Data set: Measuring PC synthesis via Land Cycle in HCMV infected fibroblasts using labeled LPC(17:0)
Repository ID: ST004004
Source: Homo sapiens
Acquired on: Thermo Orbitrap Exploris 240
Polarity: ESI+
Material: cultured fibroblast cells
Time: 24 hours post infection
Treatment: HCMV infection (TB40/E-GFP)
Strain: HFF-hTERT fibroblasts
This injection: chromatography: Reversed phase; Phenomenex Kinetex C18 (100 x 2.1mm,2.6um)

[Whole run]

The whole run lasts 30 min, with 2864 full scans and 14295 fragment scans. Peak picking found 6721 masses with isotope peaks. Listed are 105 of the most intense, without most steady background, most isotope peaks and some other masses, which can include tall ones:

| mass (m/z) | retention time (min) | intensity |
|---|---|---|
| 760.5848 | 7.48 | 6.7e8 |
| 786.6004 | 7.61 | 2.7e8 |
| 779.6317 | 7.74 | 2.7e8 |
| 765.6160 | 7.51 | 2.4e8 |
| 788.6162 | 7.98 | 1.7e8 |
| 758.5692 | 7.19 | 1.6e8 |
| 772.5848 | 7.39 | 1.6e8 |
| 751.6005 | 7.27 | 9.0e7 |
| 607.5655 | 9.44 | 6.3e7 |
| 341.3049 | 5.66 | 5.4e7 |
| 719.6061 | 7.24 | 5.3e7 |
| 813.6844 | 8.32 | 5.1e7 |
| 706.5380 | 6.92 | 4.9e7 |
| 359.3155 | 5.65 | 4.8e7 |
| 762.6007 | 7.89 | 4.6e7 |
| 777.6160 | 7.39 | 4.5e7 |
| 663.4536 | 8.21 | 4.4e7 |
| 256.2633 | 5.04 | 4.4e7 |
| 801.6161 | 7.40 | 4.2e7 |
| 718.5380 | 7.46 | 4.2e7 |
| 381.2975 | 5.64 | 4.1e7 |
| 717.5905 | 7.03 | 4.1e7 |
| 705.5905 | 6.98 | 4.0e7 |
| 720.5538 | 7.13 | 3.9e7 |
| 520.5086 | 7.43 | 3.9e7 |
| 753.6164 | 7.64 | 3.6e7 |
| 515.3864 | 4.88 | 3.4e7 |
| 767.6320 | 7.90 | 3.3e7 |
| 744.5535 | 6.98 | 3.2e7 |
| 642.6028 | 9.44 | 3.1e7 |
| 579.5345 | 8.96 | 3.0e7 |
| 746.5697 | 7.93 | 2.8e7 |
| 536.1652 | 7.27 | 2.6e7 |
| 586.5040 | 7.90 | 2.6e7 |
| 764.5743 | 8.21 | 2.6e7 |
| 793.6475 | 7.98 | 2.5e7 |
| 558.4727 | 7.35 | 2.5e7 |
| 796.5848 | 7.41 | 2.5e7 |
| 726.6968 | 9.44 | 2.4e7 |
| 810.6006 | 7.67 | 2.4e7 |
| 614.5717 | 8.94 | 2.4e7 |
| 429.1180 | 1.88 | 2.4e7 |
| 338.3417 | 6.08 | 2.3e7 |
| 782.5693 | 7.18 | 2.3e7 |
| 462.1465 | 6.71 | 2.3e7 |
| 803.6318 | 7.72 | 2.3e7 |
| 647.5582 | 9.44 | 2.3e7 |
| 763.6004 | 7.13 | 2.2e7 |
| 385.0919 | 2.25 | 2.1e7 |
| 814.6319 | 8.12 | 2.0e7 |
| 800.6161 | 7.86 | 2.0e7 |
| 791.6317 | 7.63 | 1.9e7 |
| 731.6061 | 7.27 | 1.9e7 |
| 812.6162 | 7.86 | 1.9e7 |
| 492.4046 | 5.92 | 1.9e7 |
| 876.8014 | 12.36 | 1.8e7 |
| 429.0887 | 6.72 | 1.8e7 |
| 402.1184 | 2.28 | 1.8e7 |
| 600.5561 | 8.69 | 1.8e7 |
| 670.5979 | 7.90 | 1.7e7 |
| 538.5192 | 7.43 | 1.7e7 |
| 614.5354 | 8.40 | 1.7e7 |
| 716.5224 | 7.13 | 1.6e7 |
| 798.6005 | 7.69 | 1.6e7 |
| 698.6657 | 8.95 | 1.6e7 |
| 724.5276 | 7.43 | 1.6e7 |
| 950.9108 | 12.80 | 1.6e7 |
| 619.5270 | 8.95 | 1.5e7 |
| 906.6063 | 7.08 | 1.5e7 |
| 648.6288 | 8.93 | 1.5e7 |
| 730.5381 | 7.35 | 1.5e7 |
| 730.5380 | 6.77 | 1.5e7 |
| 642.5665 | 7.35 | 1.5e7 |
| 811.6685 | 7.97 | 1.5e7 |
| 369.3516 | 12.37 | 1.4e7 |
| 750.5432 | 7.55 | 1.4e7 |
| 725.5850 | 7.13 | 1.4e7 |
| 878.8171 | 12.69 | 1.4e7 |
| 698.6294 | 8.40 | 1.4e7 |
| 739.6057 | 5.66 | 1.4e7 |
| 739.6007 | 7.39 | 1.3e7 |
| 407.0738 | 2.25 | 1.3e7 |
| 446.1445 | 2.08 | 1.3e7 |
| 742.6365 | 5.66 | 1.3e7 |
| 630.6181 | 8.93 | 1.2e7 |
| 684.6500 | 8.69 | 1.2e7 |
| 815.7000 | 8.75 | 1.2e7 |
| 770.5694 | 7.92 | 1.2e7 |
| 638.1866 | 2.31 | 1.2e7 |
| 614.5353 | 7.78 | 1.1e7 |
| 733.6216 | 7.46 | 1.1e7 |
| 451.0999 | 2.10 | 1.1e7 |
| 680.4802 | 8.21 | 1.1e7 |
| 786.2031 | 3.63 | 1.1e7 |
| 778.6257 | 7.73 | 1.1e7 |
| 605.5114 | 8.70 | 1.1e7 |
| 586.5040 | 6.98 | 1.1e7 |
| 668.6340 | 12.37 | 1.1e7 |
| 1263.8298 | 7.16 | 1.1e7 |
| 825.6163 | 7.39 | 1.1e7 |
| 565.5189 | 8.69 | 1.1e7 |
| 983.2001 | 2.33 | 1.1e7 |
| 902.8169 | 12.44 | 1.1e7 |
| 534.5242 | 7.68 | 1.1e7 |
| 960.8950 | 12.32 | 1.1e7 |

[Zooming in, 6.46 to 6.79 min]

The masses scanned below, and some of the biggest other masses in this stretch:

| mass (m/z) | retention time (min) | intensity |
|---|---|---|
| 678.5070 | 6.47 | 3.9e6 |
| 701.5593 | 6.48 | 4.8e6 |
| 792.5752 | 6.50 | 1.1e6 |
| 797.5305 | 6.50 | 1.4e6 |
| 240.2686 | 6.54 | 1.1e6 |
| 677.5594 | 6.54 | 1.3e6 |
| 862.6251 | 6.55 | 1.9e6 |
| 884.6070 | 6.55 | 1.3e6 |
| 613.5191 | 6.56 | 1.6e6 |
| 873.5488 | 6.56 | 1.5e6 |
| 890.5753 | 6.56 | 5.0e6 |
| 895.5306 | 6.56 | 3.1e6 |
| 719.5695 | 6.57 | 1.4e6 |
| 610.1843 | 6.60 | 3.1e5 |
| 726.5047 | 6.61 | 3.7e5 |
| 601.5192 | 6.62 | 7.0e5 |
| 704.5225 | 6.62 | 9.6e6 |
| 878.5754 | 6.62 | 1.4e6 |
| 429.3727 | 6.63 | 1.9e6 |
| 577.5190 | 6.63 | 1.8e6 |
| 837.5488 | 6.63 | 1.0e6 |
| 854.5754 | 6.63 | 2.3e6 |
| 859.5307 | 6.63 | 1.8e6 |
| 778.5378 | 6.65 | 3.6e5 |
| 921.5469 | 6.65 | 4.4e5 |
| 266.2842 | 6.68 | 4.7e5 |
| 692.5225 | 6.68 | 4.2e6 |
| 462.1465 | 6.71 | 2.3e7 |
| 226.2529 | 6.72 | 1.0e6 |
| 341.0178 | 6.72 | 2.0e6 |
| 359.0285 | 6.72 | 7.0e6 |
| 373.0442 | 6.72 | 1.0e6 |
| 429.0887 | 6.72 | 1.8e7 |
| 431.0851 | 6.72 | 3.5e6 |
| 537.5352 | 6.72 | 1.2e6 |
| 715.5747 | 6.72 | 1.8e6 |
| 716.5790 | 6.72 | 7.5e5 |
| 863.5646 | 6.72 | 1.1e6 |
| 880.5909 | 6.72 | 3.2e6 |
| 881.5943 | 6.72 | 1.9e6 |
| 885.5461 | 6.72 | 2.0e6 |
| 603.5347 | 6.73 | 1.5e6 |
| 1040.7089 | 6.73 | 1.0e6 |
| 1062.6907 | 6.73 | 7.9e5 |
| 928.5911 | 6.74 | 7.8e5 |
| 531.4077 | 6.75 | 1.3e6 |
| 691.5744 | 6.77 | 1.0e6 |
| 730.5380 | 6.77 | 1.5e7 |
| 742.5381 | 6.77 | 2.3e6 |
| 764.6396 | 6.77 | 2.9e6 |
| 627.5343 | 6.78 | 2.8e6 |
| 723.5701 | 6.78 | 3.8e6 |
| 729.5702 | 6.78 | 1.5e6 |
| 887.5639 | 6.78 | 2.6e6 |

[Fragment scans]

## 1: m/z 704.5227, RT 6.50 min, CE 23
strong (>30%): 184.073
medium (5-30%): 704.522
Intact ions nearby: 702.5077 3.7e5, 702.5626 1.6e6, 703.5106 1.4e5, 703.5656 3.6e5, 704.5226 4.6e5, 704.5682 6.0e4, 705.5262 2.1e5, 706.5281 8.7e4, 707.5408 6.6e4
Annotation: Ion C38H75NO8P+, likely [M+H]+ of C38H74NO8P; structure open. Confidence 1.00. Class: Glycerophospholipids.
Annotated peaks: 704.522 C38H75NO8P+ precursor; 184.073 C5H15NO4P+

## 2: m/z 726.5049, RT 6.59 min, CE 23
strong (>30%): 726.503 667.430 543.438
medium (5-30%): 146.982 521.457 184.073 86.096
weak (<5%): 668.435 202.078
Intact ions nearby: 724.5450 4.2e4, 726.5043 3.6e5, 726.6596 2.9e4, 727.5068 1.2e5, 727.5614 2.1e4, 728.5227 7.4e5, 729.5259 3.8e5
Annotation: Appears at about the same time as scan 1, and together they fit one molecule, C38H74NO8P, as [M+H]+ there and [M+Na]+ here. That would make the ion C38H74NNaO8P+.
Annotated peaks: 726.503 C38H74NNaO8P+ precursor; 667.430 C35H65NaO8P+ (C3H9N lost); 543.438 C33H60NaO4+ (C5H14NO4P lost); 521.457 C33H61O4+; 146.982 C2H5NaO4P+; 86.096 C5H12N+

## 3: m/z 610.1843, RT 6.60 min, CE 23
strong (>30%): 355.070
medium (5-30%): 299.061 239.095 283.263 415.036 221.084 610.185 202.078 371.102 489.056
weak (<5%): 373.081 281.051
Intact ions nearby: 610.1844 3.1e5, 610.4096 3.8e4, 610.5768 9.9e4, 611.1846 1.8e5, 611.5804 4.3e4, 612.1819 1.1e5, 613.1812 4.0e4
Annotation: Likely siloxane background ion. Confidence 0.95.

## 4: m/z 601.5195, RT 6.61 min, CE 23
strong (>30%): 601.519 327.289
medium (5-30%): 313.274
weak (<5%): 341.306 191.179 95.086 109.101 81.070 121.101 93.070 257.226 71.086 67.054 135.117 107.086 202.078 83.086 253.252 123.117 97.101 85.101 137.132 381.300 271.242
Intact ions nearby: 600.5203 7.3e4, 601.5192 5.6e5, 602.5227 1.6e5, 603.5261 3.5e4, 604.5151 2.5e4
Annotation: Best ion formula, uncertain: C39H69O4+. Confidence 0.75.
Annotated peaks: 601.519 C39H69O4+ precursor; 381.300 C23H41O4+; 341.306 C21H41O3+; 327.289 C20H39O3+; 313.274 C19H37O3+; 271.242 C20H31+; 257.226 C19H29+; 253.252 C17H33O+; 191.179 C14H23+; 137.132 C10H17+; 135.117 C10H15+; 123.117 C9H15+; 121.101 C9H13+; 109.101 C8H13+; 107.086 C8H11+; 97.101 C7H13+; 95.086 C7H11+; 93.070 C7H9+; 85.101 C6H13+; 83.086 C6H11+; 81.070 C6H9+; 71.086 C5H11+; 67.054 C5H7+

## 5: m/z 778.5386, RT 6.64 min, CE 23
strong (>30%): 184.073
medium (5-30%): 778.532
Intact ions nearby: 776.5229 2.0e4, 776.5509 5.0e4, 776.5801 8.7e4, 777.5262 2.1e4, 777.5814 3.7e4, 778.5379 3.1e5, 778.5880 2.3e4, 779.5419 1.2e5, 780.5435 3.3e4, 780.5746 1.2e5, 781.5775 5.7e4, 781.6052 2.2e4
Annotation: PC 36:6, C44H76NO8P, [M+H]+; phosphatidylcholine by its class-specific fragments.
Annotated peaks: 778.532 C44H77NO8P+ precursor; 184.073 C5H15NO4P+

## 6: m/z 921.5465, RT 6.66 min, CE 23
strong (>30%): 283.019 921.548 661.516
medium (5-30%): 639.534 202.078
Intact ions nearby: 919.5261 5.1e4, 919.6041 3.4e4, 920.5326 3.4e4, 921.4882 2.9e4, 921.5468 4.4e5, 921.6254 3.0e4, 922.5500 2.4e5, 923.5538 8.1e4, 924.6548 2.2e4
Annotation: Ion C48H83NaO13P+, likely [M+Na]+ of C48H83O13P; structure open. Confidence 0.87. Class: Glycerophospholipids.
Annotated peaks: 921.548 C48H83NaO13P+ precursor; 639.534 C42H71O4+; 283.019 C6H13NaO9P+

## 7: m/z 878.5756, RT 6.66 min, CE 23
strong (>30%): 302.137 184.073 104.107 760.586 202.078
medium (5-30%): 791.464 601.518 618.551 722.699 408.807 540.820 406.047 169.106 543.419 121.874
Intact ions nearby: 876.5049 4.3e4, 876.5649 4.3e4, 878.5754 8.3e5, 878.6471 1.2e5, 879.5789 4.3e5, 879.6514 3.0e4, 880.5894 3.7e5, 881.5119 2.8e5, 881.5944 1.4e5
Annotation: A weak lead: PI 34:1, C43H81O13P, [M+CH3CN+H]+. Another ion of the same compound would help confirm this. Confidence 0.65.
Annotated peaks: 760.586 C42H83NO8P+ (C3H2O5 lost); 601.518 C39H69O4+; 302.137 C10H25NO7P+; 184.073 C5H15NO4P+; 104.107 C5H14NO+

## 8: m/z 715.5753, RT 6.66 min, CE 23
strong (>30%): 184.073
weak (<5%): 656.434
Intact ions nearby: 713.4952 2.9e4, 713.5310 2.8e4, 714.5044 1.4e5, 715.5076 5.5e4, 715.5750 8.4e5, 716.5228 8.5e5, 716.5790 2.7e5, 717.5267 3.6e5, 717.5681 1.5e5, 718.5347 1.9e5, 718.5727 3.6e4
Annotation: Fragments are those of a sphingomyelin. Mass fits SM 35:2;O2, C40H79N2O6P, as [M+H]+.
Annotated peaks: 184.073 C5H15NO4P+

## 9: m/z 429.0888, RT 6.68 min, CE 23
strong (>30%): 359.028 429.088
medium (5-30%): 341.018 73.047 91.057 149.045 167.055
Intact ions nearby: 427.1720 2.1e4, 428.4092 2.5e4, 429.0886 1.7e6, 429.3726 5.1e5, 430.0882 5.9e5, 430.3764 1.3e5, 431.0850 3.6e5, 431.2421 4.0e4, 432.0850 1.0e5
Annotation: Likely siloxane background ion. Confidence 0.95.

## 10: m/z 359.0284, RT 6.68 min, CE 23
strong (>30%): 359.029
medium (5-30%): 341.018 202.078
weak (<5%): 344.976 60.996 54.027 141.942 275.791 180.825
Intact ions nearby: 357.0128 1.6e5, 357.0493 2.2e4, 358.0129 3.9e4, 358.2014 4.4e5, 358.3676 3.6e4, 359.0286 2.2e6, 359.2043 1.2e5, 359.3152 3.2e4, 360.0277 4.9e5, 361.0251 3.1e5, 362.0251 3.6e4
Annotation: Likely siloxane background ion. Confidence 0.95.

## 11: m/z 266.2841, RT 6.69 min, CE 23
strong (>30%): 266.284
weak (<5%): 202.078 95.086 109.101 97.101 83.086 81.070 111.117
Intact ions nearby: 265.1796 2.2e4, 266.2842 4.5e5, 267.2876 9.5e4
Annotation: Composition C18H36N+; not identified further. Confidence 1.00.
Annotated peaks: 266.284 C18H36N+ precursor; 111.117 C8H15+ (C10H21N lost); 109.101 C8H13+ (C10H23N lost); 97.101 C7H13+ (C11H23N lost); 95.086 C7H11+ (C11H25N lost); 83.086 C6H11+ (C12H25N lost); 81.070 C6H9+ (C12H27N lost)

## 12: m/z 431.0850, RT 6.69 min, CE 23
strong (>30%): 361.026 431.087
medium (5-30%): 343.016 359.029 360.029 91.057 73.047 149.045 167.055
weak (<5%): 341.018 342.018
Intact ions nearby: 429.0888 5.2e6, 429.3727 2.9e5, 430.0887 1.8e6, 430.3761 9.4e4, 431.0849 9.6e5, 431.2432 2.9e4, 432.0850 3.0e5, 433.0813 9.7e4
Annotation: Likely metal adduct ion. Confidence 0.54.

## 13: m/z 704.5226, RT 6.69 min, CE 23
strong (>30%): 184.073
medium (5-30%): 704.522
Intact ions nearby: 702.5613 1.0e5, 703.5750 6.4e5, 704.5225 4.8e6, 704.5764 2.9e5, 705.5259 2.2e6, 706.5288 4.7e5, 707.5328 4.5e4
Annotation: [M+H]+ of PC 30:1, C38H74NO8P. Confidence 0.98.
Annotated peaks: 704.522 C38H75NO8P+ precursor; 184.073 C5H15NO4P+

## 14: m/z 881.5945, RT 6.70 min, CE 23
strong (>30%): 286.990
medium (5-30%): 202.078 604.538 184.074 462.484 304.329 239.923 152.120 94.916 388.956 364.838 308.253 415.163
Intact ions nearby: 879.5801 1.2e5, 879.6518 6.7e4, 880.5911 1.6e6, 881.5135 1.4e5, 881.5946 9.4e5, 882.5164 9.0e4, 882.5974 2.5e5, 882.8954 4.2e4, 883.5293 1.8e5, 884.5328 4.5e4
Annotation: Best ion formula, uncertain: C45H87NO13P+. The selected precursor is its M+1 isotope peak. Confidence 0.79.

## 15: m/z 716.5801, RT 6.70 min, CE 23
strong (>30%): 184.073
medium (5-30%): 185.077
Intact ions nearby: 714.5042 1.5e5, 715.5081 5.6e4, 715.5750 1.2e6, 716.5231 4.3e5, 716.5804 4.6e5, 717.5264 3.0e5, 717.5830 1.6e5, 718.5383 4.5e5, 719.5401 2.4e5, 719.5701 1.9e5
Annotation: Probably SM 35:2;O2, C40H79N2O6P, as [M+H]+. The selected precursor is its M+1 isotope peak. Confidence 0.78.

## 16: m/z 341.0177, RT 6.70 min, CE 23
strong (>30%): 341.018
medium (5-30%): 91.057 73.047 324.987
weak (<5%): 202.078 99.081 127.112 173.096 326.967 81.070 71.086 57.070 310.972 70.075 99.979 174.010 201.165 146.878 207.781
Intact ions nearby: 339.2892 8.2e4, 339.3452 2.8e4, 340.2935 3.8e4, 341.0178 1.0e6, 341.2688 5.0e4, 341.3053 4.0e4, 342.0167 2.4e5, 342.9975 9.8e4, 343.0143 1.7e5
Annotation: Unknown.

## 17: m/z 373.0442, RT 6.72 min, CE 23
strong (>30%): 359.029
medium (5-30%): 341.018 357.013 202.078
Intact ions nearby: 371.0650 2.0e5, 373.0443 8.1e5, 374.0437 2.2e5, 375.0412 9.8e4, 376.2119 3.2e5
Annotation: Likely siloxane background ion. Confidence 0.95.

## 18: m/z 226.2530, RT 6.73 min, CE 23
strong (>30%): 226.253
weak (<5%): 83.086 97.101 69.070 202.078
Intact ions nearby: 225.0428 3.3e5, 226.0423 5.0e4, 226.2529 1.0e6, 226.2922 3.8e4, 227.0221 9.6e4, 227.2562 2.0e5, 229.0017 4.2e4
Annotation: Composition C15H32N+; not identified further. Confidence 1.00.
Annotated peaks: 226.253 C15H32N+ precursor; 97.101 C7H13+ (C8H19N lost); 83.086 C6H11+ (C9H21N lost); 69.070 C5H9+ (C10H23N lost)

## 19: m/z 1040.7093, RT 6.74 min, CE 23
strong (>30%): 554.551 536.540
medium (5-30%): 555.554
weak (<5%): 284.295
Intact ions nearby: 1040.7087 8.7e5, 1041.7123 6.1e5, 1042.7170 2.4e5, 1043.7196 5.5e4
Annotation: Composition C53H102NO18+; not identified further. Some main peaks are unassigned, so the spectrum may be mixed.

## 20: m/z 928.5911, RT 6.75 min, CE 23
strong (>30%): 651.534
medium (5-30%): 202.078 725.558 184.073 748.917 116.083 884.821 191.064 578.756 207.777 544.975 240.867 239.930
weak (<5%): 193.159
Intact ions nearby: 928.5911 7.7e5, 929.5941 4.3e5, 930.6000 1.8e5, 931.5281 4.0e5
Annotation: Best ion formula, uncertain: C49H87NO13P+. Confidence 0.88. Class: Glycerophospholipids.
Annotated peaks: 193.159 C13H21O+; 184.073 C5H15NO4P+

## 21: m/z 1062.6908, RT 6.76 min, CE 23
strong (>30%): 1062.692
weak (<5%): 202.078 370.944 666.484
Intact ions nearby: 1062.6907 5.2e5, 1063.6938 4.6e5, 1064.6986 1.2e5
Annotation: [M+Na]+ of C53H101NO18; a weak lead is iGb3Cer d18:0/17:0, CCCCCCCCCCCCCCCCC(=O)NC(COC1OC(CO)C(OC2OC(CO)C(O)C(OC3OC(CO)C(O)C(O)C3O)C2O)C(O)C1O)C(O)CCCCCCCCCCCCCCC or something close to it. Confidence 0.52. Class: Sphingolipids. Another ion of the same compound would help confirm this.
Annotated peaks: 1062.692 C53H101NNaO18+ precursor; 202.078 C16H10+•

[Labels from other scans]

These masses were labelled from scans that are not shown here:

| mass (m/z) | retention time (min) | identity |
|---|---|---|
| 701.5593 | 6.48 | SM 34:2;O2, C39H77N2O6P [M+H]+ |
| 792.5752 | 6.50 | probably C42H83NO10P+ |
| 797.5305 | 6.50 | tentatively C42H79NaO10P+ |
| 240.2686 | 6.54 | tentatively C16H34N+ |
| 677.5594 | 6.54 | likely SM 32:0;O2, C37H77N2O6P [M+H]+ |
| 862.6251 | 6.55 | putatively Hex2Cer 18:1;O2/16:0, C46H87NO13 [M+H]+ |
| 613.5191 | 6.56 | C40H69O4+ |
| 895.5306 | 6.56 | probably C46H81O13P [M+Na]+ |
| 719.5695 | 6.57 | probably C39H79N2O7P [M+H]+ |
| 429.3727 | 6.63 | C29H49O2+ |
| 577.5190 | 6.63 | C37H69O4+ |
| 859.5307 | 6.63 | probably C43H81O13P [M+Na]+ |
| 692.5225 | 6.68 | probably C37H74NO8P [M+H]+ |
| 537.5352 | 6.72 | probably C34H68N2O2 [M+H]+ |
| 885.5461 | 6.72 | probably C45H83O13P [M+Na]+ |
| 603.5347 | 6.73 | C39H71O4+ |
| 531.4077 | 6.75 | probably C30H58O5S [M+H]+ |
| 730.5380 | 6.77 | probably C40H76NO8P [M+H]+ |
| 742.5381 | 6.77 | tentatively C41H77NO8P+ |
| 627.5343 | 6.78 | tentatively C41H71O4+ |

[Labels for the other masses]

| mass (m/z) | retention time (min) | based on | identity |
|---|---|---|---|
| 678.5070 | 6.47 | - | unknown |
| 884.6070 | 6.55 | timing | probably [M+Na]+ of the molecule that gives 862.6251 (putatively Hex2Cer 18:1;O2/16:0) |
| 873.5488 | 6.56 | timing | probably [M+H]+ of the molecule that gives 895.5306 (C46H81O13P) |
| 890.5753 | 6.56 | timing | probably [M+NH4]+ of the molecule that gives 895.5306 (C46H81O13P) |
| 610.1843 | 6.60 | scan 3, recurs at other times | probably a siloxane background ion (perhaps background, or a peak's tail) |
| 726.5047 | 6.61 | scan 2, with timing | probably [M+Na]+ of the molecule that gives 704.5225 (PC 30:1) |
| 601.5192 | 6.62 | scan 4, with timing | C39H69O4+, probably an in-source fragment of the molecule that gives 878.5754 (tentatively PI 34:1) |
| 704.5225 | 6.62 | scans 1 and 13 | PC 30:1, C38H74NO8P [M+H]+ |
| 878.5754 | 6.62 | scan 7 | tentatively PI 34:1, C43H81O13P [M+CH3CN+H]+ |
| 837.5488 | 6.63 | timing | probably [M+H]+ of the molecule that gives 859.5307 (C43H81O13P) |
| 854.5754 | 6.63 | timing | probably [M+NH4]+ of the molecule that gives 859.5307 (C43H81O13P) |
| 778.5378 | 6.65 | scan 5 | PC 36:6, C44H76NO8P [M+H]+ |
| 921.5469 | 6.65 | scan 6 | probably C48H83O13P [M+Na]+ |
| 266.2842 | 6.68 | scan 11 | C18H36N+ |
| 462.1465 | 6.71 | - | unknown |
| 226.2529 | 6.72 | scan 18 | C15H32N+ |
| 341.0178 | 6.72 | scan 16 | unknown |
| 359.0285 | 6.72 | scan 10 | probably a siloxane background ion |
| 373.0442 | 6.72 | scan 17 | probably a siloxane background ion |
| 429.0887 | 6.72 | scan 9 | probably a siloxane background ion |
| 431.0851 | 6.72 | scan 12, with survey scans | probably an isotope peak of 429.0887 |
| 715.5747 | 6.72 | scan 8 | SM 35:2;O2, C40H79N2O6P [M+H]+ |
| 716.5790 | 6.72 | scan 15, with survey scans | probably an isotope peak of 715.5747 |
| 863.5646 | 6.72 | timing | probably [M+H]+ of the molecule that gives 885.5461 (C45H83O13P) |
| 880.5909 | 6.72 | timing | probably [M+NH4]+ of the molecule that gives 885.5461 (C45H83O13P) |
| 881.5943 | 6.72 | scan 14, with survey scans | probably an isotope peak of 880.5909 |
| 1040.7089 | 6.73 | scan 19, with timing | probably [M+H]+ of the molecule that gives 1062.6907 (tentatively iGb3Cer d18:0/17:0 or an isomer) |
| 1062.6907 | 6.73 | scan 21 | tentatively iGb3Cer d18:0/17:0 or an isomer, C53H101NO18 [M+Na]+ |
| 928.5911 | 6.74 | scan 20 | tentatively C49H87NO13P+ |
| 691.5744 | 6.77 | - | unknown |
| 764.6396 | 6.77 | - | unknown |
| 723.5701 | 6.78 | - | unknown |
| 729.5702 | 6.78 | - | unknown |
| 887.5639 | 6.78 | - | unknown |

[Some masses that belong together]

- At 6.55 min, 2 masses probably come from one molecule, putatively Hex2Cer 18:1;O2/16:0 (C46H87NO13): 862.6251 [M+H]+ and 884.6070 [M+Na]+.
- At 6.56 min, 3 masses probably come from one molecule, C46H81O13P: 895.5306 [M+Na]+, 873.5488 [M+H]+ and 890.5753 [M+NH4]+.
- At 6.62 min, 2 masses probably come from one molecule, PC 30:1 (C38H74NO8P): 704.5225 [M+H]+ and 726.5047 [M+Na]+.
- At 6.62 min, 2 masses probably come from one molecule, tentatively PI 34:1 (C43H81O13P): 878.5754 [M+CH3CN+H]+ and 601.5192 fragment.
- At 6.63 min, 3 masses probably come from one molecule, C43H81O13P: 859.5307 [M+Na]+, 837.5488 [M+H]+ and 854.5754 [M+NH4]+.
- At 6.72 min, 3 masses probably come from one molecule, C45H83O13P: 885.5461 [M+Na]+, 863.5646 [M+H]+ and 880.5909 [M+NH4]+.
- At 6.73 min, 2 masses probably come from one molecule, tentatively iGb3Cer d18:0/17:0 or an isomer (C53H101NO18): 1062.6907 [M+Na]+ and 1040.7089 [M+H]+.